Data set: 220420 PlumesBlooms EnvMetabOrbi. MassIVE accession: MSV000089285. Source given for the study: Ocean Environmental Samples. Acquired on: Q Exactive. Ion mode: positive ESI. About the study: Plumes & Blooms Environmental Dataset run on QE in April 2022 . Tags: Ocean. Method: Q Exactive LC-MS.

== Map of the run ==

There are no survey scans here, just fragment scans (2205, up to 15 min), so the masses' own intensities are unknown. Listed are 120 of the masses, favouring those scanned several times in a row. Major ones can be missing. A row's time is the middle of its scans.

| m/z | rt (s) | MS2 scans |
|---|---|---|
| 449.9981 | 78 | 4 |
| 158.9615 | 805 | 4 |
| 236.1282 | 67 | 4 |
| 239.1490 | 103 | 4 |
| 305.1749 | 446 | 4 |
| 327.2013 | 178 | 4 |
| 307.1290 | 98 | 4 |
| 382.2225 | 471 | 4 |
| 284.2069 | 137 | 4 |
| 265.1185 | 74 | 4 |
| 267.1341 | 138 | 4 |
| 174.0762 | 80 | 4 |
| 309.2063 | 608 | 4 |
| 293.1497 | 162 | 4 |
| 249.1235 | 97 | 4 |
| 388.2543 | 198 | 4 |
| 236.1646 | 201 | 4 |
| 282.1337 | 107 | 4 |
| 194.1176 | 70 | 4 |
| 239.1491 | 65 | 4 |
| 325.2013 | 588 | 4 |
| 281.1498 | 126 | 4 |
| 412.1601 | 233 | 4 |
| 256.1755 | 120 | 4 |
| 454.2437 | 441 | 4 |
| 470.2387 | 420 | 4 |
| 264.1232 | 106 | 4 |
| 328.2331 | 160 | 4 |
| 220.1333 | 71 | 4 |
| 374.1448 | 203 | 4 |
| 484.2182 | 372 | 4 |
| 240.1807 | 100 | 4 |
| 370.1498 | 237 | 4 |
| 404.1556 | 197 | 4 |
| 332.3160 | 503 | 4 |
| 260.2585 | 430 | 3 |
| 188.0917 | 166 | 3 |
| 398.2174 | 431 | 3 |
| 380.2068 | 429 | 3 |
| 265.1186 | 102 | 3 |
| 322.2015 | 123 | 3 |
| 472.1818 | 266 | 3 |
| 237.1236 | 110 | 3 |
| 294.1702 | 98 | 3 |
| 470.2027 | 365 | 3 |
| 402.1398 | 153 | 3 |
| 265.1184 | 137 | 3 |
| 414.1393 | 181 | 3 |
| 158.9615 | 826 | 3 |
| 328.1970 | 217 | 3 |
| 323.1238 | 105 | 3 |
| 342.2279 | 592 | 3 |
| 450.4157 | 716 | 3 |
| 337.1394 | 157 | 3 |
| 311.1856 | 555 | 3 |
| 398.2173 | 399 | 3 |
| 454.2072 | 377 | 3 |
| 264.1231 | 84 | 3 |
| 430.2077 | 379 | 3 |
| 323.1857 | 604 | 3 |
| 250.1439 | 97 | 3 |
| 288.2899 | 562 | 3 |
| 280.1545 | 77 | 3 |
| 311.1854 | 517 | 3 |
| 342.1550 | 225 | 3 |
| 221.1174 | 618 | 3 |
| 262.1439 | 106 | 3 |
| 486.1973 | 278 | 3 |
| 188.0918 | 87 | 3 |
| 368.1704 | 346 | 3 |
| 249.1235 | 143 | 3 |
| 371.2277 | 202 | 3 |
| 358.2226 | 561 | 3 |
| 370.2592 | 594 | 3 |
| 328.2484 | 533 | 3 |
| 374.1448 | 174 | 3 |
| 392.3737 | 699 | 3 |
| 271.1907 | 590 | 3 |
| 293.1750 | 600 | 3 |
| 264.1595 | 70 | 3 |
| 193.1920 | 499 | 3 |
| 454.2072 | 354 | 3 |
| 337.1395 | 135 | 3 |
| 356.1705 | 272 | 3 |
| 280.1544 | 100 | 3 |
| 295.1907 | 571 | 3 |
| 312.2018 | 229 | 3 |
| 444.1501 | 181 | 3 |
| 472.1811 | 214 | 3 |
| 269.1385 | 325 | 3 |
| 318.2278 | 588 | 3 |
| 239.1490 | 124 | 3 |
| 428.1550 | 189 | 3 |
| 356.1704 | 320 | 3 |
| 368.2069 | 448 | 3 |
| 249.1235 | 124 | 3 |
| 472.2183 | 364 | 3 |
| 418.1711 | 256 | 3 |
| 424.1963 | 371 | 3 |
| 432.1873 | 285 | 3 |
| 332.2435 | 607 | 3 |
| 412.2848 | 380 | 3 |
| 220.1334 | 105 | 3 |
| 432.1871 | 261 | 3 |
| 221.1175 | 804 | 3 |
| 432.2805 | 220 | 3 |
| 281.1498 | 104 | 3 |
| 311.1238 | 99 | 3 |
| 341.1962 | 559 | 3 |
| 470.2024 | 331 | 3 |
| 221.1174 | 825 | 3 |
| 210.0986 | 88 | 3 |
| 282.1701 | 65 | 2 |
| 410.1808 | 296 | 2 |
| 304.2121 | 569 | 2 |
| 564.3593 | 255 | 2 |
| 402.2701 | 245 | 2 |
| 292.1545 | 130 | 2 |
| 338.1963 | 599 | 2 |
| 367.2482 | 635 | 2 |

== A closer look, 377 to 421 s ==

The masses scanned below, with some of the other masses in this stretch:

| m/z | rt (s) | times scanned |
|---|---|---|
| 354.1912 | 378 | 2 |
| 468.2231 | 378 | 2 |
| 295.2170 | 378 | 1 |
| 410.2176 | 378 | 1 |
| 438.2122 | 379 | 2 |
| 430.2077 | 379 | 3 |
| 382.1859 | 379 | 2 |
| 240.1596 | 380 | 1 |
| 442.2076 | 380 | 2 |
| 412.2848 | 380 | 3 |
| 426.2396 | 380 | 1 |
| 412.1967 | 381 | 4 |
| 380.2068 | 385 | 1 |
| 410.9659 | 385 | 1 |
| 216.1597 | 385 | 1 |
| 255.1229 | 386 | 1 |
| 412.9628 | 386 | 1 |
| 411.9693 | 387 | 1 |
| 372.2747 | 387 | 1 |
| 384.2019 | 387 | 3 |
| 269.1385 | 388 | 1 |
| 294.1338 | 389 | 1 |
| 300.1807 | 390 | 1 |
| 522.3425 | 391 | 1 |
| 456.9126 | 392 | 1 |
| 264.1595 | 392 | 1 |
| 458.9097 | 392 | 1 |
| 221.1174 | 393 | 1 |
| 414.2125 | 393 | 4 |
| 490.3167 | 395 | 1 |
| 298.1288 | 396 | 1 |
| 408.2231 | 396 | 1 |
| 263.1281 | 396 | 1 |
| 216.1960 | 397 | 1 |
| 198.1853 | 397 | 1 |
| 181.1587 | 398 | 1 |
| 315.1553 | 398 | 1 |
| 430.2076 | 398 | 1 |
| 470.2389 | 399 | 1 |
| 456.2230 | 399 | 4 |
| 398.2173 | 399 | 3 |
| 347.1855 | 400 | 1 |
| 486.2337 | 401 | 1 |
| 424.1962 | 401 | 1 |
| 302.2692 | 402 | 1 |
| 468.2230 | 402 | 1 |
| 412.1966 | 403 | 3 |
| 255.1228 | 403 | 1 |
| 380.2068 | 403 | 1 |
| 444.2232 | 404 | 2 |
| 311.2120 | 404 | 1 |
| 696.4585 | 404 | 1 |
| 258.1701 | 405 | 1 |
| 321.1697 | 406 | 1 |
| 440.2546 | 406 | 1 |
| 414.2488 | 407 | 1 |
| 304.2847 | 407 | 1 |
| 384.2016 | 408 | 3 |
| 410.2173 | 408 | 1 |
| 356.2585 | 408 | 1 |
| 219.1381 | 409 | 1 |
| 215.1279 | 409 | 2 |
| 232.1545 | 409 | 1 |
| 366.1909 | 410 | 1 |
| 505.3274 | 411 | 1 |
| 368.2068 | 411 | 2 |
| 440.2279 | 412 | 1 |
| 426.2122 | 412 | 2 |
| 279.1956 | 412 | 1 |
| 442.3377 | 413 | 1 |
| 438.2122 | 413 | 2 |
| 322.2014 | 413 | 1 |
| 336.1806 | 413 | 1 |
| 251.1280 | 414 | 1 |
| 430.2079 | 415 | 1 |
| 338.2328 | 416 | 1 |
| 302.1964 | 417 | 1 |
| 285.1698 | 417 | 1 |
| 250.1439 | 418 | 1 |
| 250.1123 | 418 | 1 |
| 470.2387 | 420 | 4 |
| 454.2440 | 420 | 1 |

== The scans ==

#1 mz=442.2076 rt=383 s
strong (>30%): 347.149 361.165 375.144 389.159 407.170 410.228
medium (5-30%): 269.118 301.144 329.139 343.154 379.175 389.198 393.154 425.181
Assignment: C21H32NO9+; most likely C21H28O9 as [M+NH4]+. No structure assigned. (p = 0.96).
Peak formulas, by exact mass: 425.181 = C21H29O9+ loss of NH3; 407.170 = C21H27O8+ loss of H2O + NH3; 393.154 = C20H25O8+; 389.159 = C21H25O7+ loss of 2 H2O + NH3; 379.175 = C20H27O7+ loss of CH5NO2; 375.144 = C20H23O7+; 361.165 = C20H25O6+; 347.149 = C19H23O6+; 343.154 = C20H23O5+; 329.139 = C19H21O5+; 301.144 = C18H21O4+

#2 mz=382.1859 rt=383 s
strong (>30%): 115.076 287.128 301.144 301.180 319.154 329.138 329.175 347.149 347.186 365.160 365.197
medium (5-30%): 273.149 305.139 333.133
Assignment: C19H28NO7+; most likely C19H24O7 as [M+NH4]+. No structure assigned. (p = 0.95).
Peak formulas, by exact mass: 365.160 = C19H25O7+ loss of NH3; 347.149 = C19H23O6+ loss of H2O + NH3; 333.133 = C18H21O6+; 329.138 = C19H21O5+ loss of 2 H2O + NH3; 319.154 = C18H23O5+ loss of CH5NO2; 305.139 = C17H21O5+ loss of C2H7NO2; 301.144 = C18H21O4+; 287.128 = C17H19O4+; 273.149 = C17H21O3+ loss of C2H7NO4; 115.076 = C6H11O2+

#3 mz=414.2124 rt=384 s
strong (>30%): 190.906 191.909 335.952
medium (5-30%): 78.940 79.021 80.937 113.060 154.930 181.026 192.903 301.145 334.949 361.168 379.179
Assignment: C20H32NO8+; most likely C20H28O8 as [M+NH4]+. No structure assigned. Much of the strong signal is not assigned to this ion.

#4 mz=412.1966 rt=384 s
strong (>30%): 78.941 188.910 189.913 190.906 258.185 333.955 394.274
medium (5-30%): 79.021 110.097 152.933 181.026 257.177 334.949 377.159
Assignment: The ion is C20H30NO8+. Much of the strong signal is not assigned to this ion.

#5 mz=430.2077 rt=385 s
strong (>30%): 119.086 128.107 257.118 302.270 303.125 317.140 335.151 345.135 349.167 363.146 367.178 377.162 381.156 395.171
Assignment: The ion is C20H32NO9+.

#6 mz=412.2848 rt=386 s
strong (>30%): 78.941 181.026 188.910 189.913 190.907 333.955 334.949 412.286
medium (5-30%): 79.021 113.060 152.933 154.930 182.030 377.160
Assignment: The ion is C26H38NO3+. This scan alone may not settle the call. Much of the strong signal is not assigned to this ion.

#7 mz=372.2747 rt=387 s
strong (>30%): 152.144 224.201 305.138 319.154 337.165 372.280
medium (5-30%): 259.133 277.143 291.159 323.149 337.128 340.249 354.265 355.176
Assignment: Precursor loses H2O to 354.265, CH4O to 340.249. Low-mass fragments fit 152.144 C10H18N+. No formula scored well. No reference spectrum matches.

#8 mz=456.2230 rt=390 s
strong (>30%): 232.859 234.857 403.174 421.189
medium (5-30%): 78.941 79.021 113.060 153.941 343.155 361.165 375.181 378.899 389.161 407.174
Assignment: The ion is C22H34NO9+. This scan alone may not settle the call.

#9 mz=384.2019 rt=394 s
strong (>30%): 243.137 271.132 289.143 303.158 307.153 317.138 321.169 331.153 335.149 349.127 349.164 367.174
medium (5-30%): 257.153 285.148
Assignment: C19H30NO7+; most likely C19H26O7 as [M+NH4]+. No structure assigned. (p = 0.99).
Peak formulas, by exact mass: 335.149 = C18H23O6+; 317.138 = C18H21O5+; 307.153 = C17H23O5+ loss of C2H7NO2; 289.143 = C17H21O4+; 271.132 = C17H19O3+; 257.153 = C17H21O2+; 243.137 = C16H19O2+

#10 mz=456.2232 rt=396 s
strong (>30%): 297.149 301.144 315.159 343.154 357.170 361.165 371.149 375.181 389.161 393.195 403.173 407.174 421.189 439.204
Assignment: C22H34NO9+; most likely C22H30O9 as [M+NH4]+. No structure assigned. (p = 0.94).
Peak formulas, by exact mass: 389.161 = C21H25O7+; 375.181 = C21H27O6+; 371.149 = C21H23O6+; 361.165 = C20H25O6+; 357.170 = C21H25O5+; 343.154 = C20H23O5+; 315.159 = C19H23O4+; 297.149 = C19H21O3+

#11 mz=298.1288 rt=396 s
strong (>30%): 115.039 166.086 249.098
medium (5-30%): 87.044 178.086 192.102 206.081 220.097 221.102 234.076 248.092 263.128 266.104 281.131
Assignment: The ion is C14H20NO6+. (p = 0.97).
Peak formulas, by exact mass: 266.104 = C13H16NO5+ loss of CH4O; 248.092 = C13H14NO4+; 234.076 = C12H12NO4+; 221.102 = C9H17O6+ loss of C5H3N; 220.097 = C12H14NO3+ loss of C2H6O3; 206.081 = C11H12NO3+ loss of C3H8O3; 192.102 = C11H14NO2+ loss of C3H6O4; 178.086 = C10H12NO2+ loss of C4H8O4; 166.086 = C9H12NO2+ loss of C5H8O4; 115.039 = C5H7O3+ loss of C9H13NO3; 87.044 = C4H7O2+

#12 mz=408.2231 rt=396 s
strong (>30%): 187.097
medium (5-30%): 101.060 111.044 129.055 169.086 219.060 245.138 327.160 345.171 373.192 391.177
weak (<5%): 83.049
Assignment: C18H34NO9+; most likely C18H30O9 as [M+NH4]+. No structure assigned. (p = 0.96). Likely class: Carboxylic acids and derivatives.
Peak formulas, by exact mass: 245.138 = C12H21O5+ loss of C6H13NO4; 187.097 = C9H15O4+; 169.086 = C9H13O3+; 129.055 = C6H9O3+; 111.044 = C6H7O2+; 101.060 = C5H9O2+; 83.049 = C5H7O+
Ranked candidates for C18H30O9 [M+NH4]+: CC(COC(=O)CCCCC(=O)O)OCC(C)OC(=O)CCCCC(=O)O: 0.19; CC(COCC(C)OC(=O)CCCCC(=O)O)OC(=O)CCCCC(=O)O (in silico): 0.08; none of these: 0.73

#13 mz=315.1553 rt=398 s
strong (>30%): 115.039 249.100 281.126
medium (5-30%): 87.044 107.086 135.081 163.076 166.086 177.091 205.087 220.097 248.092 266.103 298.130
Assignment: The ion is C14H23N2O6+. (p = 0.98).
Peak formulas, by exact mass: 281.126 = C14H19NO5+•; 266.103 = C13H16NO5+; 249.100 = C13H15NO4+•; 248.092 = C13H14NO4+; 220.097 = C12H14NO3+; 205.087 = C12H13O3+; 177.091 = C11H13O2+ loss of C3H10N2O4; 166.086 = C9H12NO2+ loss of C5H11NO4; 163.076 = C10H11O2+ loss of C4H12N2O4; 135.081 = C9H11O+ loss of C5H12N2O5; 115.039 = C5H7O3+; 107.086 = C8H11+; 87.044 = C4H7O2+

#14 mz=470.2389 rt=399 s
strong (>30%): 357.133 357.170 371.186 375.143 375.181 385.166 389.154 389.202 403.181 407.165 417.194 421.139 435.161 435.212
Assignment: C23H36NO9+; most likely C23H32O9 as [M+NH4]+. No structure assigned.

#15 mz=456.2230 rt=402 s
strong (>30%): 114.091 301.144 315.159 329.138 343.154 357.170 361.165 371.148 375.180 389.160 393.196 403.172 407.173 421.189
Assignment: The ion is C22H34NO9+. (p = 1.00).
Peak formulas, by exact mass: 389.160 = C21H25O7+; 375.180 = C21H27O6+; 361.165 = C20H25O6+; 357.170 = C21H25O5+; 343.154 = C20H23O5+; 329.138 = C19H21O5+; 315.159 = C19H23O4+

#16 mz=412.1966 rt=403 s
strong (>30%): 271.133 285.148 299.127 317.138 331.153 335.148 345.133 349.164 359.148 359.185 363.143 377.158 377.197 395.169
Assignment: C20H30NO8+; most likely C20H26O8 as [M+NH4]+. No structure assigned. (p = 0.96).
Peak formulas, by exact mass: 335.148 = C18H23O6+ loss of C2H7NO2; 331.153 = C19H23O5+; 317.138 = C18H21O5+; 299.127 = C18H19O4+; 285.148 = C18H21O3+; 271.133 = C17H19O3+

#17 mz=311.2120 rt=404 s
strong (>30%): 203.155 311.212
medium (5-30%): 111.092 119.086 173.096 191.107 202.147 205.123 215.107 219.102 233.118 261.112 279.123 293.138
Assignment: Low-mass fragments fit 119.086 C9H11+, 111.092 C6H11N2+. Formula candidates: C20H27N2O+, score 0.40. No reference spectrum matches.

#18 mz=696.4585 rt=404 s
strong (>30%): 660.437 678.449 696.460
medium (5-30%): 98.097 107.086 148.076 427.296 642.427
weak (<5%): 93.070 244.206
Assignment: C40H62N3O7+; most likely C40H61N3O7 as [M+H]+. No structure assigned. (p = 0.76).
Peak formulas, by exact mass: 696.460 = C40H62N3O7+ (precursor); 678.449 = C40H60N3O6+ loss of H2O; 660.437 = C40H58N3O5+ loss of 2 H2O; 642.427 = C40H56N3O4+ loss of 3 H2O; 427.296 = C26H39N2O3+; 244.206 = C17H26N+; 148.076 = C9H10NO+; 107.086 = C8H11+; 98.097 = C6H12N+; 93.070 = C7H9+

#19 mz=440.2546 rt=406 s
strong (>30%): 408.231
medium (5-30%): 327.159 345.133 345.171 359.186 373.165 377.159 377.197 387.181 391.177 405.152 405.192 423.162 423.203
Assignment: Ion formula probably C25H34N3O4+. The call may need more than this one scan.

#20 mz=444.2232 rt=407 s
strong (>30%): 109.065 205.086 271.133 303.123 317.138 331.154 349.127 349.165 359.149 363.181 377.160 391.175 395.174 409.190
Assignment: C21H34NO9+; most likely C21H30O9 as [M+NH4]+. No structure assigned. (p = 0.92).
Peak formulas, by exact mass: 391.175 = C21H27O7+ loss of 2 H2O + NH3; 377.160 = C20H25O7+; 363.181 = C20H27O6+; 359.149 = C20H23O6+; 349.165 = C19H25O6+; 331.154 = C19H23O5+; 317.138 = C18H21O5+; 205.086 = C12H13O3+; 109.065 = C7H9O+

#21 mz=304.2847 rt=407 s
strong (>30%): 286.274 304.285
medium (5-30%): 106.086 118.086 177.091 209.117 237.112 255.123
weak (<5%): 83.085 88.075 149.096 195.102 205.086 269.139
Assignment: C17H38NO3+; most likely C17H37NO3 as [M+H]+. No structure assigned. (p = 0.84).
Peak formulas, by exact mass: 304.285 = C17H38NO3+ (precursor); 286.274 = C17H36NO2+ loss of H2O; 118.086 = C5H12NO2+ loss of C12H26O; 106.086 = C4H12NO2+ loss of C13H26O; 83.085 = C6H11+

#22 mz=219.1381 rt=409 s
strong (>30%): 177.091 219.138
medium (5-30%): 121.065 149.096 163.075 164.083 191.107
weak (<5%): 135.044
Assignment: The ion is C14H19O2+. (p = 0.99).
Peak formulas, by exact mass: 219.138 = C14H19O2+ (precursor); 191.107 = C12H15O2+ loss of C2H4; 177.091 = C11H13O2+ loss of C3H6; 164.083 = C10H12O2+•; 163.075 = C10H11O2+ loss of C4H8; 149.096 = C10H13O+ loss of C4H6O; 135.044 = C8H7O2+ loss of C6H12; 121.065 = C8H9O+ loss of C6H10O

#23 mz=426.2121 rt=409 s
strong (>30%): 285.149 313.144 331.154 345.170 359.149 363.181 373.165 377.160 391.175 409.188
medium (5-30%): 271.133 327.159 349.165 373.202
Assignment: C21H32NO8+; most likely C21H28O8 as [M+NH4]+. No structure assigned. (p = 0.98).
Peak formulas, by exact mass: 391.175 = C21H27O7+ loss of H2O + NH3; 377.160 = C20H25O7+; 373.165 = C21H25O6+ loss of 2 H2O + NH3; 363.181 = C20H27O6+ loss of CH5NO2; 359.149 = C20H23O6+; 349.165 = C19H25O6+ loss of C2H7NO2; 345.170 = C20H25O5+; 331.154 = C19H23O5+; 327.159 = C20H23O4+; 313.144 = C19H21O4+; 285.149 = C18H21O3+

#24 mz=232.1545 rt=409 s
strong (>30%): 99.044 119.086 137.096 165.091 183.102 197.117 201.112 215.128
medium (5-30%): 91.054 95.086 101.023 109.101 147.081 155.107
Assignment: The ion is C11H22NO4+. (p = 1.00).
Peak formulas, by exact mass: 215.128 = C11H19O4+ loss of NH3; 201.112 = C10H17O4+ loss of CH5N; 197.117 = C11H17O3+ loss of H2O + NH3; 183.102 = C10H15O3+; 165.091 = C10H13O2+; 155.107 = C9H15O2+ loss of C2H7NO2; 147.081 = C10H11O+; 137.096 = C9H13O+; 119.086 = C9H11+; 109.101 = C8H13+ loss of C3H9NO4; 101.023 = C4H5O3+ loss of C7H17NO; 99.044 = C5H7O2+ loss of C6H15NO2; 95.086 = C7H11+ loss of C4H11NO4; 91.054 = C7H7+

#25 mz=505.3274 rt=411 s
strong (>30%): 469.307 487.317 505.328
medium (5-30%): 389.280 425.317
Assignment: The ion is C28H45N2O6+. (p = 0.97).
Peak formulas, by exact mass: 505.328 = C28H45N2O6+ (precursor); 487.317 = C28H43N2O5+ loss of H2O; 469.307 = C28H41N2O4+ loss of 2 H2O; 425.317 = C27H41N2O2+ loss of CH4O4; 389.280 = C23H37N2O3+ loss of C5H8O3

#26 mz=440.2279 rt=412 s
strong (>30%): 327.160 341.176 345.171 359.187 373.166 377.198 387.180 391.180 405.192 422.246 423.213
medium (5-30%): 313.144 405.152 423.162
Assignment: C22H34NO8+; most likely C22H30O8 as [M+NH4]+. No structure assigned. (p = 0.96).
Peak formulas, by exact mass: 405.192 = C22H29O7+ loss of H2O + NH3; 387.180 = C22H27O6+ loss of 2 H2O + NH3; 373.166 = C21H25O6+; 359.187 = C21H27O5+; 345.171 = C20H25O5+; 341.176 = C21H25O4+; 327.160 = C20H23O4+; 313.144 = C19H21O4+

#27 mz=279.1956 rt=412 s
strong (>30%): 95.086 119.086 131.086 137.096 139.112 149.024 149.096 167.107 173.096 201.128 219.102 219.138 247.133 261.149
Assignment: The ion is C17H27O3+. (p = 0.99).
Peak formulas, by exact mass: 219.138 = C14H19O2+ loss of C3H8O; 201.128 = C14H17O+; 167.107 = C10H15O2+ loss of C7H12O; 149.096 = C10H13O+ loss of C7H14O2; 139.112 = C9H15O+ loss of C8H12O2; 137.096 = C9H13O+ loss of C8H14O2; 131.086 = C10H11+ loss of C7H16O3; 119.086 = C9H11+ loss of C8H16O3; 95.086 = C7H11+ loss of C10H16O3

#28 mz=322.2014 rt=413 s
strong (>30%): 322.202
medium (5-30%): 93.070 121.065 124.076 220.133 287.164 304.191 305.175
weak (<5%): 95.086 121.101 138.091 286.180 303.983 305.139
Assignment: The ion is C18H28NO4+. (p = 1.00).
Peak formulas, by exact mass: 322.202 = C18H28NO4+ (precursor); 305.175 = C18H25O4+ loss of NH3; 304.191 = C18H26NO3+ loss of H2O; 287.164 = C18H23O3+ loss of H2O + NH3; 286.180 = C18H24NO2+ loss of 2 H2O; 220.133 = C13H18NO2+ loss of C5H10O2; 138.091 = C8H12NO+ loss of C10H16O3; 124.076 = C7H10NO+ loss of C11H18O3; 121.101 = C9H13+; 121.065 = C8H9O+; 95.086 = C7H11+; 93.070 = C7H9+

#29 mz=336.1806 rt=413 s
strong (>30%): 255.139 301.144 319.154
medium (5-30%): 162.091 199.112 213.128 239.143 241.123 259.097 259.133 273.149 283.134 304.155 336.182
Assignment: C18H26NO5+; most likely C18H22O5 as [M+NH4]+. No structure assigned. (p = 0.99).
Peak formulas, by exact mass: 336.182 = C18H26NO5+ (precursor); 319.154 = C18H23O5+ loss of NH3; 304.155 = C17H22NO4+ loss of CH4O; 301.144 = C18H21O4+ loss of H2O + NH3; 283.134 = C18H19O3+ loss of 2 H2O + NH3; 273.149 = C17H21O3+ loss of CH5NO2; 259.133 = C16H19O3+ loss of C2H7NO2; 259.097 = C15H15O4+; 255.139 = C17H19O2+; 241.123 = C16H17O2+; 239.143 = C17H19O+; 213.128 = C15H17O+ loss of C3H9NO4; 199.112 = C14H15O+ loss of C4H11NO4; 162.091 = C10H12NO+ loss of C8H14O4

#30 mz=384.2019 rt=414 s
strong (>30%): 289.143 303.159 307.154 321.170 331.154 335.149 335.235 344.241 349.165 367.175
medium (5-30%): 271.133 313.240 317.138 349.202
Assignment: C19H30NO7+; most likely C19H26O7 as [M+NH4]+. No structure assigned. (p = 0.89).
Peak formulas, by exact mass: 367.175 = C19H27O7+ loss of NH3; 349.165 = C19H25O6+ loss of H2O + NH3; 335.149 = C18H23O6+; 331.154 = C19H23O5+ loss of 2 H2O + NH3; 321.170 = C18H25O5+ loss of CH5NO2; 317.138 = C18H21O5+; 307.154 = C17H23O5+ loss of C2H7NO2; 303.159 = C18H23O4+; 289.143 = C17H21O4+; 271.133 = C17H19O3+

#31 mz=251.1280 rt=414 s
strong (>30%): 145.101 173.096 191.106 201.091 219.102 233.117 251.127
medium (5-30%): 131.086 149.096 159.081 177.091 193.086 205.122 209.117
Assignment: C14H19O4+; most likely C14H18O4 as [M+H]+. No structure assigned. (p = 0.83).
Peak formulas, by exact mass: 251.127 = C14H19O4+ (precursor); 233.117 = C14H17O3+ loss of H2O; 219.102 = C13H15O3+ loss of CH4O; 209.117 = C12H17O3+ loss of C2H2O; 205.122 = C13H17O2+ loss of CH2O2; 201.091 = C13H13O2+; 193.086 = C11H13O3+ loss of C3H6O; 191.106 = C12H15O2+ loss of C2H4O2; 177.091 = C11H13O2+ loss of C3H6O2; 173.096 = C12H13O+ loss of C2H6O3; 159.081 = C11H11O+ loss of C3H8O3; 149.096 = C10H13O+ loss of C4H6O3; 145.101 = C11H13+ loss of C3H6O4; 131.086 = C10H11+ loss of C4H8O4

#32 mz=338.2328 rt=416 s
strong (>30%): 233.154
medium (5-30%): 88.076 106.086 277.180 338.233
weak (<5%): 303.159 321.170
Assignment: C19H32NO4+; most likely C19H31NO4 as [M+H]+. No structure assigned. (p = 0.98). Likely class: Benzene and substituted derivatives.
Peak formulas, by exact mass: 338.233 = C19H32NO4+ (precursor); 277.180 = C17H25O3+ loss of C2H7NO; 233.154 = C15H21O2+ loss of C4H11NO2; 106.086 = C4H12NO2+; 88.076 = C4H10NO+
Ranked candidates for C19H31NO4 [M+H]+: 3,5-ditert-butyl-4-hydroxy-N,N-bis(2-hydroxyethyl)benzamide, CC(C)(C)c1cc(C(=O)N(CCO)CCO)cc(C(C)(C)C)c1O: 0.11; CC(C)(C)c1cc(C(=O)OCCNCCO)cc(C(C)(C)C)c1O (in silico): 0.03; none of these: 0.86

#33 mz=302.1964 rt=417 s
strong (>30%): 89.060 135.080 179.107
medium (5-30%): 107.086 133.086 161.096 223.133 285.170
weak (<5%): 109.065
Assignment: C15H28NO5+; most likely C15H24O5 as [M+NH4]+. No structure assigned. (p = 0.99).
Peak formulas, by exact mass: 285.170 = C15H25O5+ loss of NH3; 223.133 = C13H19O3+; 161.096 = C11H13O+; 135.080 = C9H11O+; 133.086 = C6H13O3+ loss of C9H15NO2; 109.065 = C7H9O+ loss of C8H19NO4; 107.086 = C8H11+ loss of C7H17NO5; 89.060 = C4H9O2+
Ranked candidates for C15H24O5 [M+NH4]+: 2-[2-[2-[2-(3-methylphenoxy)ethoxy]ethoxy]ethoxy]ethanol, Cc1cccc(OCCOCCOCCOCCO)c1: 0.13; 2-[2-[2-[2-(4-methylphenoxy)ethoxy]ethoxy]ethoxy]ethanol, Cc1ccc(OCCOCCOCCOCCO)cc1: 0.11; CC1=CC2OCCOCCOCCOCCOC2C=C1: 0.10; none of these: 0.66

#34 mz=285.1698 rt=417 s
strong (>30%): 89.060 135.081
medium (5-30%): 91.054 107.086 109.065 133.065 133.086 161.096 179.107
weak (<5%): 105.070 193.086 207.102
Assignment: Elutes with scan 33, and the two masses fit one molecule, C15H24O5, as [M+NH4]+ there and [M+H]+ here. That would make the ion C15H25O5+.
Peak formulas, by exact mass: 207.102 = C12H15O3+; 179.107 = C11H15O2+ loss of C4H10O3; 135.081 = C9H11O+ loss of C6H14O4; 133.086 = C6H13O3+ loss of C9H12O2; 133.065 = C9H9O+; 109.065 = C7H9O+ loss of C8H16O4; 107.086 = C8H11+ loss of C7H14O5; 105.070 = C8H9+ loss of C7H16O5; 91.054 = C7H7+ loss of C8H18O5; 89.060 = C4H9O2+ loss of C11H16O3
Ranked candidates for C15H24O5 [M+H]+: 2-[2-[2-[2-(4-methylphenoxy)ethoxy]ethoxy]ethoxy]ethanol, Cc1ccc(OCCOCCOCCOCCO)cc1: 0.07; 2-[2-[2-[2-(3-methylphenoxy)ethoxy]ethoxy]ethoxy]ethanol, Cc1cccc(OCCOCCOCCOCCO)c1: 0.03; none of these: 0.90

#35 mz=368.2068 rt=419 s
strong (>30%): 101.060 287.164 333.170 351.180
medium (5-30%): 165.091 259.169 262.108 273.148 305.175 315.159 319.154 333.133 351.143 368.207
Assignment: C19H30NO6+; most likely C19H26O6 as [M+NH4]+. No structure assigned. (p = 0.96).
Peak formulas, by exact mass: 368.207 = C19H30NO6+ (precursor); 351.180 = C19H27O6+ loss of NH3; 333.170 = C19H25O5+ loss of H2O + NH3; 319.154 = C18H23O5+; 315.159 = C19H23O4+ loss of 2 H2O + NH3; 305.175 = C18H25O4+ loss of CH5NO2; 287.164 = C18H23O3+; 273.148 = C17H21O3+; 259.169 = C17H23O2+ loss of C2H7NO4; 165.091 = C10H13O2+; 101.060 = C5H9O2+

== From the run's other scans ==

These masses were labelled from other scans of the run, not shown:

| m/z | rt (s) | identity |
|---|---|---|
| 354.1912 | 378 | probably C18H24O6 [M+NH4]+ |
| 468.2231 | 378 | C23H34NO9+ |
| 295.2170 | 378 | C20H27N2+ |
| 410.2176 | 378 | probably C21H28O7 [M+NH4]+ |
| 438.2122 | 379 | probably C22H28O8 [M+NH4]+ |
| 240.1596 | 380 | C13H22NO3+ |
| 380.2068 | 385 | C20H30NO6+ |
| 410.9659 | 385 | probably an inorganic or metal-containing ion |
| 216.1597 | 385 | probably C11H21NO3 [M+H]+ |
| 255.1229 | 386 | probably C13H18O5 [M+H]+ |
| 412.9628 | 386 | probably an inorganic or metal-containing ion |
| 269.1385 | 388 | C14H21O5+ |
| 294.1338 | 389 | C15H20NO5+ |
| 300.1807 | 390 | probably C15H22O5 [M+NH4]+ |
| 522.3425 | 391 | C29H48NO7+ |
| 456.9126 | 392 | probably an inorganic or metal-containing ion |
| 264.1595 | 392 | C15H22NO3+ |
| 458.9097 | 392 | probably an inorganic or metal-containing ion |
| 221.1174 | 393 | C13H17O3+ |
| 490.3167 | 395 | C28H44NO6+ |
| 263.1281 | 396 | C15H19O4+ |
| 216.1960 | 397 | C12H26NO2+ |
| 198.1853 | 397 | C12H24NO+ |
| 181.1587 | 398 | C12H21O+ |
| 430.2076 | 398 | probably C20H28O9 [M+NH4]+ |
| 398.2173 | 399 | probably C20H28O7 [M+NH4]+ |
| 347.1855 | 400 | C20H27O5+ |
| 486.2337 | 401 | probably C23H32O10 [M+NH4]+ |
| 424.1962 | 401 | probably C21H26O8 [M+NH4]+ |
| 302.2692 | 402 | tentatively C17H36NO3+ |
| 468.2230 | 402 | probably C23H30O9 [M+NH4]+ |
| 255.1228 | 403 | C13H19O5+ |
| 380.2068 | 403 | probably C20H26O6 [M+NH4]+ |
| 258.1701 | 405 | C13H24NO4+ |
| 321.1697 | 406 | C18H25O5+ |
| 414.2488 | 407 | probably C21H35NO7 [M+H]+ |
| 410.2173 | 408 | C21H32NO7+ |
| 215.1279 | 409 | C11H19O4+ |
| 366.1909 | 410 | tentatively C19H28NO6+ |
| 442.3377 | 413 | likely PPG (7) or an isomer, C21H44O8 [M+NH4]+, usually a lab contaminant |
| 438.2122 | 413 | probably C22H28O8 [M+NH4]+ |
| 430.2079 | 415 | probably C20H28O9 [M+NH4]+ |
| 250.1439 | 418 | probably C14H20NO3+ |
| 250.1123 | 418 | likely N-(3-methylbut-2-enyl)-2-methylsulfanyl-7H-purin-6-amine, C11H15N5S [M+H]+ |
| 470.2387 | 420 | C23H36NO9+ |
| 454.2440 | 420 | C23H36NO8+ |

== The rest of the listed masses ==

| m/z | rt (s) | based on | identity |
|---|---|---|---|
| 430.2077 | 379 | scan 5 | probably C20H32NO9+ |
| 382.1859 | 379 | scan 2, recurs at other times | probably C19H24O7 [M+NH4]+ (perhaps background, or a peak's tail) |
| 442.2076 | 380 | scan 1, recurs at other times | probably C21H28O9 [M+NH4]+ (perhaps background, or a peak's tail) |
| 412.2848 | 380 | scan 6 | probably C26H38NO3+ (the spectrum may be mixed) |
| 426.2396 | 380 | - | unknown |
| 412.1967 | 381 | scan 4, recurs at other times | probably C20H30NO8+ (the spectrum may be mixed) (perhaps background, or a peak's tail) |
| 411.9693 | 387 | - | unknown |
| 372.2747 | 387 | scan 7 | unknown |
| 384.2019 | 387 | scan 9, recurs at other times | probably C19H26O7 [M+NH4]+ (perhaps background, or a peak's tail) |
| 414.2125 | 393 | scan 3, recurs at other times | probably C20H28O8 [M+NH4]+ (the spectrum may be mixed) (perhaps background, or a peak's tail) |
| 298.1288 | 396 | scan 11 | C14H20NO6+ |
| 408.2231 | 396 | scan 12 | probably C18H30O9 [M+NH4]+ |
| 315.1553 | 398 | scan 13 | C14H23N2O6+ |
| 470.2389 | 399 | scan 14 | probably C23H32O9 [M+NH4]+ |
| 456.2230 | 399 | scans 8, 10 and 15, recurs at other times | probably C22H30O9 [M+NH4]+ (perhaps background, or a peak's tail) |
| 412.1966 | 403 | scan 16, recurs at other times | probably C20H26O8 [M+NH4]+ (perhaps background, or a peak's tail) |
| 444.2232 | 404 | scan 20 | probably C21H30O9 [M+NH4]+ |
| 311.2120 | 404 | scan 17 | unknown |
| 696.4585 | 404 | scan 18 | probably C40H61N3O7 [M+H]+ |
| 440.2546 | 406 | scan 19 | tentatively C25H34N3O4+ |
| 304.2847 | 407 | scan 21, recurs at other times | probably C17H37NO3 [M+H]+ (perhaps background, or a peak's tail) |
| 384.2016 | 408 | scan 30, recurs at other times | probably C19H26O7 [M+NH4]+ (perhaps background, or a peak's tail) |
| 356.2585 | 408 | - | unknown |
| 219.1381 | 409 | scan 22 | C14H19O2+ |
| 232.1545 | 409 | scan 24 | C11H22NO4+ |
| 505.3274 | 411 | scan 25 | C28H45N2O6+ |
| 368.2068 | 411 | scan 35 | probably C19H26O6 [M+NH4]+ |
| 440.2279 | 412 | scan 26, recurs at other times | probably C22H30O8 [M+NH4]+ (perhaps background, or a peak's tail) |
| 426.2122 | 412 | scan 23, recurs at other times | probably C21H28O8 [M+NH4]+ (perhaps background, or a peak's tail) |
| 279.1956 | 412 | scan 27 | C17H27O3+ |
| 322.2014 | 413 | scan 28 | C18H28NO4+ |
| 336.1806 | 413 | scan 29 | probably C18H22O5 [M+NH4]+ |
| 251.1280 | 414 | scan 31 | probably C14H18O4 [M+H]+ |
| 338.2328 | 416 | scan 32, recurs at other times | probably C19H31NO4 [M+H]+ (perhaps background, or a peak's tail) |
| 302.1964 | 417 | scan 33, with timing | probably [M+NH4]+ of the molecule that gives 285.1698 (C15H24O5) |
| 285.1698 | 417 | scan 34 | probably C15H24O5 [M+H]+ |

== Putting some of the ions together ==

- At 417 s, 2 masses probably come from one molecule, C15H24O5: 285.1698 [M+H]+ and 302.1964 [M+NH4]+.